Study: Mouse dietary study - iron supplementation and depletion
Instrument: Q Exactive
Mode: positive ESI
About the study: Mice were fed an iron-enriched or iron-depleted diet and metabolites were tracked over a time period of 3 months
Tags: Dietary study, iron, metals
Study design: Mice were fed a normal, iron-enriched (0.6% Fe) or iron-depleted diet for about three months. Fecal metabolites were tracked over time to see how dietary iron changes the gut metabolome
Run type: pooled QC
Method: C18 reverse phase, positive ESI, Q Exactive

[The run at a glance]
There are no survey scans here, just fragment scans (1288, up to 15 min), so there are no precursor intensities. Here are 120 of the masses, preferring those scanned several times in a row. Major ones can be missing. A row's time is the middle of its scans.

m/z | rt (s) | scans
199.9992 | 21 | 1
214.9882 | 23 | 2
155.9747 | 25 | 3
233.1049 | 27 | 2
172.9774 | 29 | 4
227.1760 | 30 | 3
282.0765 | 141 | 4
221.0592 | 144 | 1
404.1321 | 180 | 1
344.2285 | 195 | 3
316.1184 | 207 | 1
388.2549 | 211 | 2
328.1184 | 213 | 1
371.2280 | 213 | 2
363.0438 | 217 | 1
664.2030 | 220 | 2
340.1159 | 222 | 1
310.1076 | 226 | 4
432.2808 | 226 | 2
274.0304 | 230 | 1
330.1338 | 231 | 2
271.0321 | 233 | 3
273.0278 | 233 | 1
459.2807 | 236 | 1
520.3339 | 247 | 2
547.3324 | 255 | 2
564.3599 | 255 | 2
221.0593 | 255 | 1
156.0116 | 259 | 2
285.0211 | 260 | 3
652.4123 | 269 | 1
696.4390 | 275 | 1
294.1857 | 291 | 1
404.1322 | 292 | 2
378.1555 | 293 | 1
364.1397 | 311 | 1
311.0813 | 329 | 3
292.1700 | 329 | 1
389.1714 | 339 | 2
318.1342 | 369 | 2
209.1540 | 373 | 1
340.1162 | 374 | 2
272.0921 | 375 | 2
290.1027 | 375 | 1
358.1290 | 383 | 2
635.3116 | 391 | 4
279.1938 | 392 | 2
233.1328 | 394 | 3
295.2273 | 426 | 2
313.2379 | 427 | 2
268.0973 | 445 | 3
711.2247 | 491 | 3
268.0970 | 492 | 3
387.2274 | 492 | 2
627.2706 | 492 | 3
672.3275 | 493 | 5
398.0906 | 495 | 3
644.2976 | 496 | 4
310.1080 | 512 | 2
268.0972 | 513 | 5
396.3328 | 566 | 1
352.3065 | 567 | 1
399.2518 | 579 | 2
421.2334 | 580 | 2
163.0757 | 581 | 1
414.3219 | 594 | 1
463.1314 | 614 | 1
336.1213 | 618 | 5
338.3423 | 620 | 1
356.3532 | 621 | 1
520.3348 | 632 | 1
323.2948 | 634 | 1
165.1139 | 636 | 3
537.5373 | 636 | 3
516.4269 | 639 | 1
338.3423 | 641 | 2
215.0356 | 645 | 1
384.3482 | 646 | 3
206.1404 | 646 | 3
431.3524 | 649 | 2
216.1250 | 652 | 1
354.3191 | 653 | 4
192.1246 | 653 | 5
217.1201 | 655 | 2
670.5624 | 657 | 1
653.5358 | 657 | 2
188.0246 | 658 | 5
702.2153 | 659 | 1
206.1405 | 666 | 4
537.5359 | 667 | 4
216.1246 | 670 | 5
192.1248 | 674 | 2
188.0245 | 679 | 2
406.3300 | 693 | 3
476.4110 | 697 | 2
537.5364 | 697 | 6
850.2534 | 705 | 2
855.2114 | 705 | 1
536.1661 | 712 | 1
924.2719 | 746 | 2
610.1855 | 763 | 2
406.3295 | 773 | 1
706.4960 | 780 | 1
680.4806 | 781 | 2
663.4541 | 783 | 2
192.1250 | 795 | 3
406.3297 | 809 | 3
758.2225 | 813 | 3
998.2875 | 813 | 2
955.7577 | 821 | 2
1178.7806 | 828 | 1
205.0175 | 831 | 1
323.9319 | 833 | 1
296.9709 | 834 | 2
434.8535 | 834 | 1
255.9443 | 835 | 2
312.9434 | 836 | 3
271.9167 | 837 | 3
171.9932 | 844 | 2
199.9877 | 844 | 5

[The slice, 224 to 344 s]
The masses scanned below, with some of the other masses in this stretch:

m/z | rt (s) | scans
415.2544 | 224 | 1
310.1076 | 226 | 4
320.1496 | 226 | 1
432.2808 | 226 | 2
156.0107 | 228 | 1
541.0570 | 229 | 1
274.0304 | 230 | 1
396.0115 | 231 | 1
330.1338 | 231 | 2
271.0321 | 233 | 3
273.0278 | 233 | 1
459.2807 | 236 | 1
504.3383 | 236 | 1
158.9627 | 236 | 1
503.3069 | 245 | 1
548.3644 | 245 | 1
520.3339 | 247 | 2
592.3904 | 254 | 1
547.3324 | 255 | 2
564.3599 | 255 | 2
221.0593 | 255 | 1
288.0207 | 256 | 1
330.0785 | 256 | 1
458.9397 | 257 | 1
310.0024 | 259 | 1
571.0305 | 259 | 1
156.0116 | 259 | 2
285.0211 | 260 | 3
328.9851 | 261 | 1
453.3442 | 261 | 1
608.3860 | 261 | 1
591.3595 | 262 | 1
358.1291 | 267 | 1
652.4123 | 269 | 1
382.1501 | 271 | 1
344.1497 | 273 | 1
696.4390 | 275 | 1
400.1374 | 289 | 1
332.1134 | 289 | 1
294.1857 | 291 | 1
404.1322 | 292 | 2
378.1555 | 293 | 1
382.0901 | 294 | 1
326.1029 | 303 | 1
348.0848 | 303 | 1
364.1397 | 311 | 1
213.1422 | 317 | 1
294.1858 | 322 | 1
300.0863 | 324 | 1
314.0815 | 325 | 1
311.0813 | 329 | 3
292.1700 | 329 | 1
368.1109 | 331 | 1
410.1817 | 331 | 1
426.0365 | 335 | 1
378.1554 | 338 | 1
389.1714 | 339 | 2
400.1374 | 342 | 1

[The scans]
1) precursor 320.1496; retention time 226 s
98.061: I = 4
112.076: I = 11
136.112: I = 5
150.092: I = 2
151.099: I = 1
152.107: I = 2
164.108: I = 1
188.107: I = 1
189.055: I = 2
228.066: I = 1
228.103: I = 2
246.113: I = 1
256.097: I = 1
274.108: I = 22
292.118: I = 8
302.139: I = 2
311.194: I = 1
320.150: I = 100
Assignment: C17H22NO5+; most likely C17H21NO5 as [M+H]+. No structure assigned.
Annotated peaks: 320.150: C17H22NO5+ (precursor) | 302.139: C17H20NO4+ (loss of H2O) | 292.118: C15H18NO5+ (loss of C2H4) | 274.108: C15H16NO4+ (loss of C2H6O) | 256.097: C15H14NO3+ | 246.113: C14H16NO3+ (loss of C3H6O2) | 228.103: C14H14NO2+ (loss of C3H8O3) | 189.055: C11H9O3+ | 188.107: C12H14NO+ | 164.108: C10H14NO+ | 152.107: C9H14NO+ | 150.092: C9H12NO+ | 136.112: C9H14N+ | 112.076: C6H10NO+ | 98.061: C5H8NO+

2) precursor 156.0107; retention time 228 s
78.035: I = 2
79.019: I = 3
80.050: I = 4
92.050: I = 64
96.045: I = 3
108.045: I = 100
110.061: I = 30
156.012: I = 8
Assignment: Small ions: 108.045 C6H6NO+, 92.050 C6H6N+.

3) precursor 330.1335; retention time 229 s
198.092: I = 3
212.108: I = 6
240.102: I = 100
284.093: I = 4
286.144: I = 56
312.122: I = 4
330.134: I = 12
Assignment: C18H20NO5+; most likely C18H19NO5 as [M+H]+. No structure assigned.
Annotated peaks: 330.134: C18H20NO5+ (precursor) | 286.144: C17H20NO3+ (loss of CO2) | 240.102: C15H14NO2+ (loss of C3H6O3) | 212.108: C14H14NO+

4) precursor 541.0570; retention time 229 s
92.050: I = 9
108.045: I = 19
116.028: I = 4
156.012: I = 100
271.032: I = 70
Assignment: The ion at 271.032 would be the monomer if this is a proton-bound dimer. Small ions: 108.045 C6H6NO+, 92.050 C6H6N+.

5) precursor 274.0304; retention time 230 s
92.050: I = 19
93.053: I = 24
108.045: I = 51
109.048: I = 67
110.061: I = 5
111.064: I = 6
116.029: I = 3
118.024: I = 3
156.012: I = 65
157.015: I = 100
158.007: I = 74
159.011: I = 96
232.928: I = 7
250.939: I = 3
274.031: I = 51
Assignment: Small ions: 108.045 C6H6NO+, 92.050 C6H6N+.

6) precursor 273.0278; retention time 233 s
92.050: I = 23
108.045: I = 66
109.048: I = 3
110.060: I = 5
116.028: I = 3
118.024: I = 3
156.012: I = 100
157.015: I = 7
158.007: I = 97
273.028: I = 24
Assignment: Small ions: 108.045 C6H6NO+, 92.050 C6H6N+.

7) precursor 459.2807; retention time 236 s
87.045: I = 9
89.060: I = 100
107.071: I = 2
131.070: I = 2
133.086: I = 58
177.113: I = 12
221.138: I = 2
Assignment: Composition C20H43O11+; not identified further.
Annotated peaks: 177.113: C8H17O4+ | 133.086: C6H13O3+ | 89.060: C4H9O2+ | 87.045: C4H7O2+

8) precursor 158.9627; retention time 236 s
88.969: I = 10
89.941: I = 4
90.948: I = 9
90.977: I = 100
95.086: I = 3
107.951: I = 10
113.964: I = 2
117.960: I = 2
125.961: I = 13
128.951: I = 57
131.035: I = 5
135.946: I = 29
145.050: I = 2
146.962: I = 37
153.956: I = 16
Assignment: Reads as salt cluster ion.

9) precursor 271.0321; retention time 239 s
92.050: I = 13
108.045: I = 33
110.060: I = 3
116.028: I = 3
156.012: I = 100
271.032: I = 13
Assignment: Putatively sulfamethizole (C9H10N4O2S2, [M+H]+): Cc1nnc(NS(=O)(=O)c2ccc(N)cc2)s1.
Annotated peaks: 271.032: C9H11N4O2S2+ (precursor) | 156.012: C6H6NO2S+ from *S(=O)(=O)c1ccc(N)cc1 | 116.028: C3H6N3S+ | 110.060: C6H8NO+ | 108.045: C6H6NO+ | 92.050: C6H6N+ from *c1ccc(N)cc1

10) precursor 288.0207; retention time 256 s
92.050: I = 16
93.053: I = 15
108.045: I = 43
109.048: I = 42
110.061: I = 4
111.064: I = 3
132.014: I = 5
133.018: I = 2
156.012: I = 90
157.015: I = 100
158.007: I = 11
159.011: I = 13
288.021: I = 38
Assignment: Composition C10H11ClN3O3S+; not identified further.
Annotated peaks: 288.021: C10H11ClN3O3S+ (precursor) | 159.011: C4H5N3O2S+• | 156.012: C6H6NO2S+ | 108.045: C6H6NO+ | 92.050: C6H6N+

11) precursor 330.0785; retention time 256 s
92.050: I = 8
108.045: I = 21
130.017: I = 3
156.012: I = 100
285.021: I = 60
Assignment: Losses from the precursor: C2H7N to 285.021. Small ions: 108.045 C6H6NO+, 92.050 C6H6N+.

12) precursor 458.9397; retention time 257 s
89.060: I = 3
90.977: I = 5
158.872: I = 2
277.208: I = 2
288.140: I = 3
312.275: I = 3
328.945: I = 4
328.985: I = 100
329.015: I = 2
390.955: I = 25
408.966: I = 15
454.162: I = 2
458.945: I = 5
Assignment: Reads as inorganic or metal-containing ion.

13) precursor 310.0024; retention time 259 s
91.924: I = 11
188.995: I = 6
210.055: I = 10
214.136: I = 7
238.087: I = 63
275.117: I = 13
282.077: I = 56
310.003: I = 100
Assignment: Composition C10H10ClN3NaO3S+; not identified further. Another ion of the same compound would help confirm this.

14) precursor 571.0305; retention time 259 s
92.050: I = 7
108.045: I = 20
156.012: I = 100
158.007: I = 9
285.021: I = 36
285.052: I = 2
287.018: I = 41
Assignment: Small ions: 108.045 C6H6NO+, 92.050 C6H6N+.

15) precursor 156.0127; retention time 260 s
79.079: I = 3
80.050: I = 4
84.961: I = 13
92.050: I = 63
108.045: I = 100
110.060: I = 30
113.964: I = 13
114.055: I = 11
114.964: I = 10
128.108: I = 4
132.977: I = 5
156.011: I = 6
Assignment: Small ions: 108.045 C6H6NO+, 92.050 C6H6N+.

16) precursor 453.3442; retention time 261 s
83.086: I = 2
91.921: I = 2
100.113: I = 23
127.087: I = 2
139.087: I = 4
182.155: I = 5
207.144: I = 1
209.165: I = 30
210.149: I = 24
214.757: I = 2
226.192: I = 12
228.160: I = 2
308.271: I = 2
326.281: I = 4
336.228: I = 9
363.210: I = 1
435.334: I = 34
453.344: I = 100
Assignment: Composition C24H45N4O4+; not identified further. Likely class: Lactams.
Annotated peaks: 453.344: C24H45N4O4+ (precursor) | 435.334: C24H43N4O3+ (loss of H2O) | 326.281: C18H36N3O2+ | 308.271: C18H34N3O+ | 228.160: C12H22NO3+ | 226.192: C12H24N3O+ | 210.149: C12H20NO2+ | 209.165: C12H21N2O+ | 182.155: C11H20NO+ | 139.087: C7H11N2O+ | 127.087: C6H11N2O+ | 100.113: C6H14N+ | 83.086: C6H11+

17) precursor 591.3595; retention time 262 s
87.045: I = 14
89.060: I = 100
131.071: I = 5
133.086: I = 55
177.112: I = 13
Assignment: C26H54O14, seen as [M+H]+. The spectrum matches HO-PEG13-OH, OCCOCCOCCOCCOCCOCCOCCOCCOCCOCCOCCOCCOCCO (MSI level 2).
Annotated peaks: 177.112: C8H17O4+ from *CCOCCOCCOCCO | 133.086: C6H13O3+ from *CCOCCOCCO | 131.071: C6H11O3+ | 89.060: C4H9O2+ from *CCOCCO | 87.045: C4H7O2+

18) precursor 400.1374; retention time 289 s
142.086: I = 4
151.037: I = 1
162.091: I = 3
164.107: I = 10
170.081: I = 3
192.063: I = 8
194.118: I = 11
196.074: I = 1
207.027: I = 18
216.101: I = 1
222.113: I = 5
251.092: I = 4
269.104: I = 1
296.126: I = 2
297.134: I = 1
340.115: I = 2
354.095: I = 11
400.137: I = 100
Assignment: Best ion formula, uncertain: C19H23NNaO7+. Another ion of the same compound would help confirm this.
Annotated peaks: 400.137: C19H23NNaO7+ (precursor) | 354.095: C17H17NNaO6+ (loss of C2H6O) | 297.134: C15H21O6+ | 296.126: C16H19NNaO3+ | 269.104: C13H17O6+ | 251.092: C13H15O5+ | 222.113: C12H16NO3+ | 216.101: C11H15NNaO2+ | 207.027: C8H8NaO5+ | 196.074: C11H11NNaO+ | 194.118: C11H16NO2+ | 192.063: C8H11NNaO3+ | 170.081: C8H12NO3+ | 164.107: C10H14NO+ | 162.091: C10H12NO+ | 151.037: C6H8NaO3+ | 142.086: C7H12NO2+

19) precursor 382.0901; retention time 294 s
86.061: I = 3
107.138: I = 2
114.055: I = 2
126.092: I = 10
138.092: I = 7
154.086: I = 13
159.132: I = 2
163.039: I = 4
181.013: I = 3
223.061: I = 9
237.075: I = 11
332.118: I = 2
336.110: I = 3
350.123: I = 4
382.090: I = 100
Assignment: Small ions: 138.092 C8H12NO+, 126.092 C7H12NO+, 114.055 C5H8NO2+, 86.061 C4H8NO+.

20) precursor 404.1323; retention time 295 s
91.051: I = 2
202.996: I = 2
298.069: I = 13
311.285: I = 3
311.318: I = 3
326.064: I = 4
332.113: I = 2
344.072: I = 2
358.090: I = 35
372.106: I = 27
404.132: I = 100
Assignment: Losses from the precursor: CH4O to 372.106, C2H6O to 358.090. Formula candidates: C18H23NNaO8+ 0.55; C24H22NO3S+ 0.34. Top candidate: [M+Na]+ of C18H23NO8. Under C18H23NNaO8+: assigned product ions: 372.106 C17H19NNaO7+, 358.090 C16H17NNaO7+, 332.113 C17H18NO6+, 298.069 C14H13NNaO5+.

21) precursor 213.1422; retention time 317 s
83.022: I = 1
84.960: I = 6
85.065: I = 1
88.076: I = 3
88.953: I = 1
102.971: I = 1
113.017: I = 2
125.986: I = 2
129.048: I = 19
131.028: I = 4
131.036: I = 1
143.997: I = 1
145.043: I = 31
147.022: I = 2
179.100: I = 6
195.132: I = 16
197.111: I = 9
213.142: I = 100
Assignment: Losses from the precursor: H2O to 195.132.

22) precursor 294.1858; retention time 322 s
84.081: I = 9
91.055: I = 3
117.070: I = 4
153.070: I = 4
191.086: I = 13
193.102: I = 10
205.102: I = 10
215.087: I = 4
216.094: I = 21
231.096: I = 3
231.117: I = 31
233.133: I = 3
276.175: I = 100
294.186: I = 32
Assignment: [M+H]+ of C20H23NO, probably E-10-Hydroxyamitriptyline, CN(C)CCC=C1c2ccccc2CC(O)c2ccccc21.
Annotated peaks: 294.186: C20H24NO+ (precursor) | 276.175: C20H22N+ (loss of H2O) | 231.117: C18H15+ | 216.094: C17H12+• | 205.102: C16H13+ (loss of C4H11NO) | 193.102: C15H13+ | 191.086: C15H11+ | 84.081: C5H10N+
Possible structures for C20H23NO [M+H]+ (probability): E-10-Hydroxyamitriptyline, CN(C)CCC=C1c2ccccc2CC(O)c2ccccc21: 0.71 | CN(C)CCCC1(O)c2ccccc2C=Cc2ccccc21: 0.05 | none of these: 0.24

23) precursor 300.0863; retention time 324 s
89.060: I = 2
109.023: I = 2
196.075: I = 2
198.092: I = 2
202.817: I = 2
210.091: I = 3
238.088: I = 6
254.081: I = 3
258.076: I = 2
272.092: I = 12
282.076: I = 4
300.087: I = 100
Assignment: Composition C16H14NO5+; not identified further.

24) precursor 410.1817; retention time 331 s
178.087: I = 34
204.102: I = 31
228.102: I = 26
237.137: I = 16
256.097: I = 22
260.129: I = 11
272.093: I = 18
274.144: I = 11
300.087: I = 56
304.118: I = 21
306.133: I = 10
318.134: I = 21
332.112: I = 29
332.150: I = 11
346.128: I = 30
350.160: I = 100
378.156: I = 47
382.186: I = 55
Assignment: C20H28NO8+; most likely C20H27NO8 as [M+H]+. No structure assigned.
Annotated peaks: 382.186: C19H28NO7+ (loss of CO) | 378.156: C19H24NO7+ (loss of CH4O) | 350.160: C18H24NO6+ (loss of C2H4O2) | 332.150: C18H22NO5+ (loss of C2H6O3) | 274.144: C16H20NO3+ | 260.129: C15H18NO3+ | 237.137: C13H19NO3+• | 204.102: C12H14NO2+ | 178.087: C10H12NO2+

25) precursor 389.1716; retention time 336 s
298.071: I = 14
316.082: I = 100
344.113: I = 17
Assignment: Best ion formula, uncertain: C20H25N2O6+.
Annotated peaks: 344.113: C18H18NO6+ (loss of C2H7N) | 316.082: C16H14NO6+ (loss of C4H11N)

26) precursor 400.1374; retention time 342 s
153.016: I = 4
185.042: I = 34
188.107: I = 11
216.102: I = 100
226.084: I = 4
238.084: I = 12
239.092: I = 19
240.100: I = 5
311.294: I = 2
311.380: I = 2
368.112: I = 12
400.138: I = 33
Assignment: C19H23NNaO7+; most likely C19H23NO7 as [M+Na]+. No structure assigned.
Annotated peaks: 400.138: C19H23NNaO7+ (precursor) | 368.112: C18H19NNaO6+ (loss of CH4O) | 240.100: C13H15NNaO2+ | 239.092: C12H15O5+ | 238.084: C13H13NNaO2+ | 226.084: C12H13NNaO2+ | 216.102: C13H14NO2+ | 188.107: C12H14NO+ | 185.042: C6H10NaO5+

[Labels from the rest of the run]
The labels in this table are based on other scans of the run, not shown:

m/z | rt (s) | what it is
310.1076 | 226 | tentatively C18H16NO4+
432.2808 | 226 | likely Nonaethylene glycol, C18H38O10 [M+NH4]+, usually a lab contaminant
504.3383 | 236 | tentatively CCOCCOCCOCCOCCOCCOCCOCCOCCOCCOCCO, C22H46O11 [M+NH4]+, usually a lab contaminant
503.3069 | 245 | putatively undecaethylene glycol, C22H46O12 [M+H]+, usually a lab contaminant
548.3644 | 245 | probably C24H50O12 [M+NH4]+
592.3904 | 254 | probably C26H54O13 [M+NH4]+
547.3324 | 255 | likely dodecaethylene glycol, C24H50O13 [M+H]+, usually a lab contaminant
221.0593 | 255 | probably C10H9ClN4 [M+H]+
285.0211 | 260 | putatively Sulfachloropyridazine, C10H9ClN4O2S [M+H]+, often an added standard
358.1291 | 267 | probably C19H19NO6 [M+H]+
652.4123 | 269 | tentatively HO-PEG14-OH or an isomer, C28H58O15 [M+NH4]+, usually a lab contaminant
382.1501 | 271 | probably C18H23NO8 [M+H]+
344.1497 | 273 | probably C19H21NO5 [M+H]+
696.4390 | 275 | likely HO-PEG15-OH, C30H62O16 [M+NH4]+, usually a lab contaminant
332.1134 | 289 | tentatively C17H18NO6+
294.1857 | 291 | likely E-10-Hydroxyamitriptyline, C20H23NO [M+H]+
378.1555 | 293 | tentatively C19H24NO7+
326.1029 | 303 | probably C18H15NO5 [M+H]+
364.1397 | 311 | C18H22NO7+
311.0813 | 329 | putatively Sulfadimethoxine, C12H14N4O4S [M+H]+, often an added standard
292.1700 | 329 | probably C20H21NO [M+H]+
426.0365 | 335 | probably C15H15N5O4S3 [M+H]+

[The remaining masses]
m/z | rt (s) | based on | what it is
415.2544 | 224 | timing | probably [M+H]+ of the molecule that gives 432.2808 (likely Nonaethylene glycol), usually a lab contaminant
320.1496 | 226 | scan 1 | probably C17H21NO5 [M+H]+
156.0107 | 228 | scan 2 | no label
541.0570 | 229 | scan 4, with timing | probably [2M+H]+ of the molecule that gives 271.0321 (putatively sulfamethizole), often an added standard
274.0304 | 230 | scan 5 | no label
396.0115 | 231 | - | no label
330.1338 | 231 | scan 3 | probably C18H19NO5 [M+H]+
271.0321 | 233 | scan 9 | putatively sulfamethizole, C9H10N4O2S2 [M+H]+, often an added standard
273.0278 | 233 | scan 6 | no label
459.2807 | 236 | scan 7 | C20H43O11+, in a PEG-type series, so probably a contaminant
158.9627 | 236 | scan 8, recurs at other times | probably a salt cluster ion (perhaps background, or a peak's tail)
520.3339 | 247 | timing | probably [M+NH4]+ of the molecule that gives 503.3069 (putatively undecaethylene glycol), usually a lab contaminant
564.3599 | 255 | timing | probably [M+NH4]+ of the molecule that gives 547.3324 (likely dodecaethylene glycol), usually a lab contaminant
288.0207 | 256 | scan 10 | C10H11ClN3O3S+
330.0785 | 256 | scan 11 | no label
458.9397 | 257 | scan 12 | probably an inorganic or metal-containing ion
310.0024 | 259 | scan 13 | probably C10H10ClN3NaO3S+
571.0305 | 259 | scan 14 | no label
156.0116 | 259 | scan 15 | no label
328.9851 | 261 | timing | probably [M+2Na-H]+ of the molecule that gives 285.0211 (putatively Sulfachloropyridazine), often an added standard
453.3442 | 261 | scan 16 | C24H45N4O4+
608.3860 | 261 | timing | probably [M+NH4]+ of the molecule that gives 591.3595 (putatively HO-PEG13-OH), usually a lab contaminant
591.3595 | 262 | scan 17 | putatively HO-PEG13-OH, C26H54O14 [M+H]+, usually a lab contaminant
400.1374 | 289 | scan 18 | tentatively C19H23NNaO7+
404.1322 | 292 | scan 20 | no label
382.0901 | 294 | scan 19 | no label
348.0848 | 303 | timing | probably [M+Na]+ of the molecule that gives 326.1029 (C18H15NO5)
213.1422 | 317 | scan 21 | no label
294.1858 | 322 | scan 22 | likely E-10-Hydroxyamitriptyline, C20H23NO [M+H]+
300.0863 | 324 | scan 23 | probably C16H14NO5+
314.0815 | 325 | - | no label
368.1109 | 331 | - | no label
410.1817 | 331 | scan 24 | probably C20H27NO8 [M+H]+
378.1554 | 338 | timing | probably [M+H]+ of the molecule that gives 400.1374 (C19H23NO7)
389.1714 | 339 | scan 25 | tentatively C20H25N2O6+
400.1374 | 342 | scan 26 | probably C19H23NO7 [M+Na]+

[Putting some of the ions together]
- At 226 s, 2 masses probably come from one molecule, likely Nonaethylene glycol (C18H38O10), usually a lab contaminant: 432.2808 [M+NH4]+ and 415.2544 [M+H]+.
- At 233 s, 2 masses probably come from one molecule, putatively sulfamethizole (C9H10N4O2S2), often an added standard: 271.0321 [M+H]+ and 541.0570 [2M+H]+.
- At 245 s, 2 masses probably come from one molecule, putatively undecaethylene glycol (C22H46O12), usually a lab contaminant: 503.3069 [M+H]+ and 520.3339 [M+NH4]+.
- At 255 s, 2 masses probably come from one molecule, likely dodecaethylene glycol (C24H50O13), usually a lab contaminant: 547.3324 [M+H]+ and 564.3599 [M+NH4]+.
- At 260 s, 2 masses probably come from one molecule, putatively Sulfachloropyridazine (C10H9ClN4O2S), often an added standard: 285.0211 [M+H]+ and 328.9851 [M+2Na-H]+.
- At 262 s, 2 masses probably come from one molecule, putatively HO-PEG13-OH (C26H54O14), usually a lab contaminant: 591.3595 [M+H]+ and 608.3860 [M+NH4]+.
- At 303 s, 2 masses probably come from one molecule, C18H15NO5: 326.1029 [M+H]+ and 348.0848 [M+Na]+.
- At 342 s, 2 masses probably come from one molecule, C19H23NO7: 400.1374 [M+Na]+ and 378.1554 [M+H]+.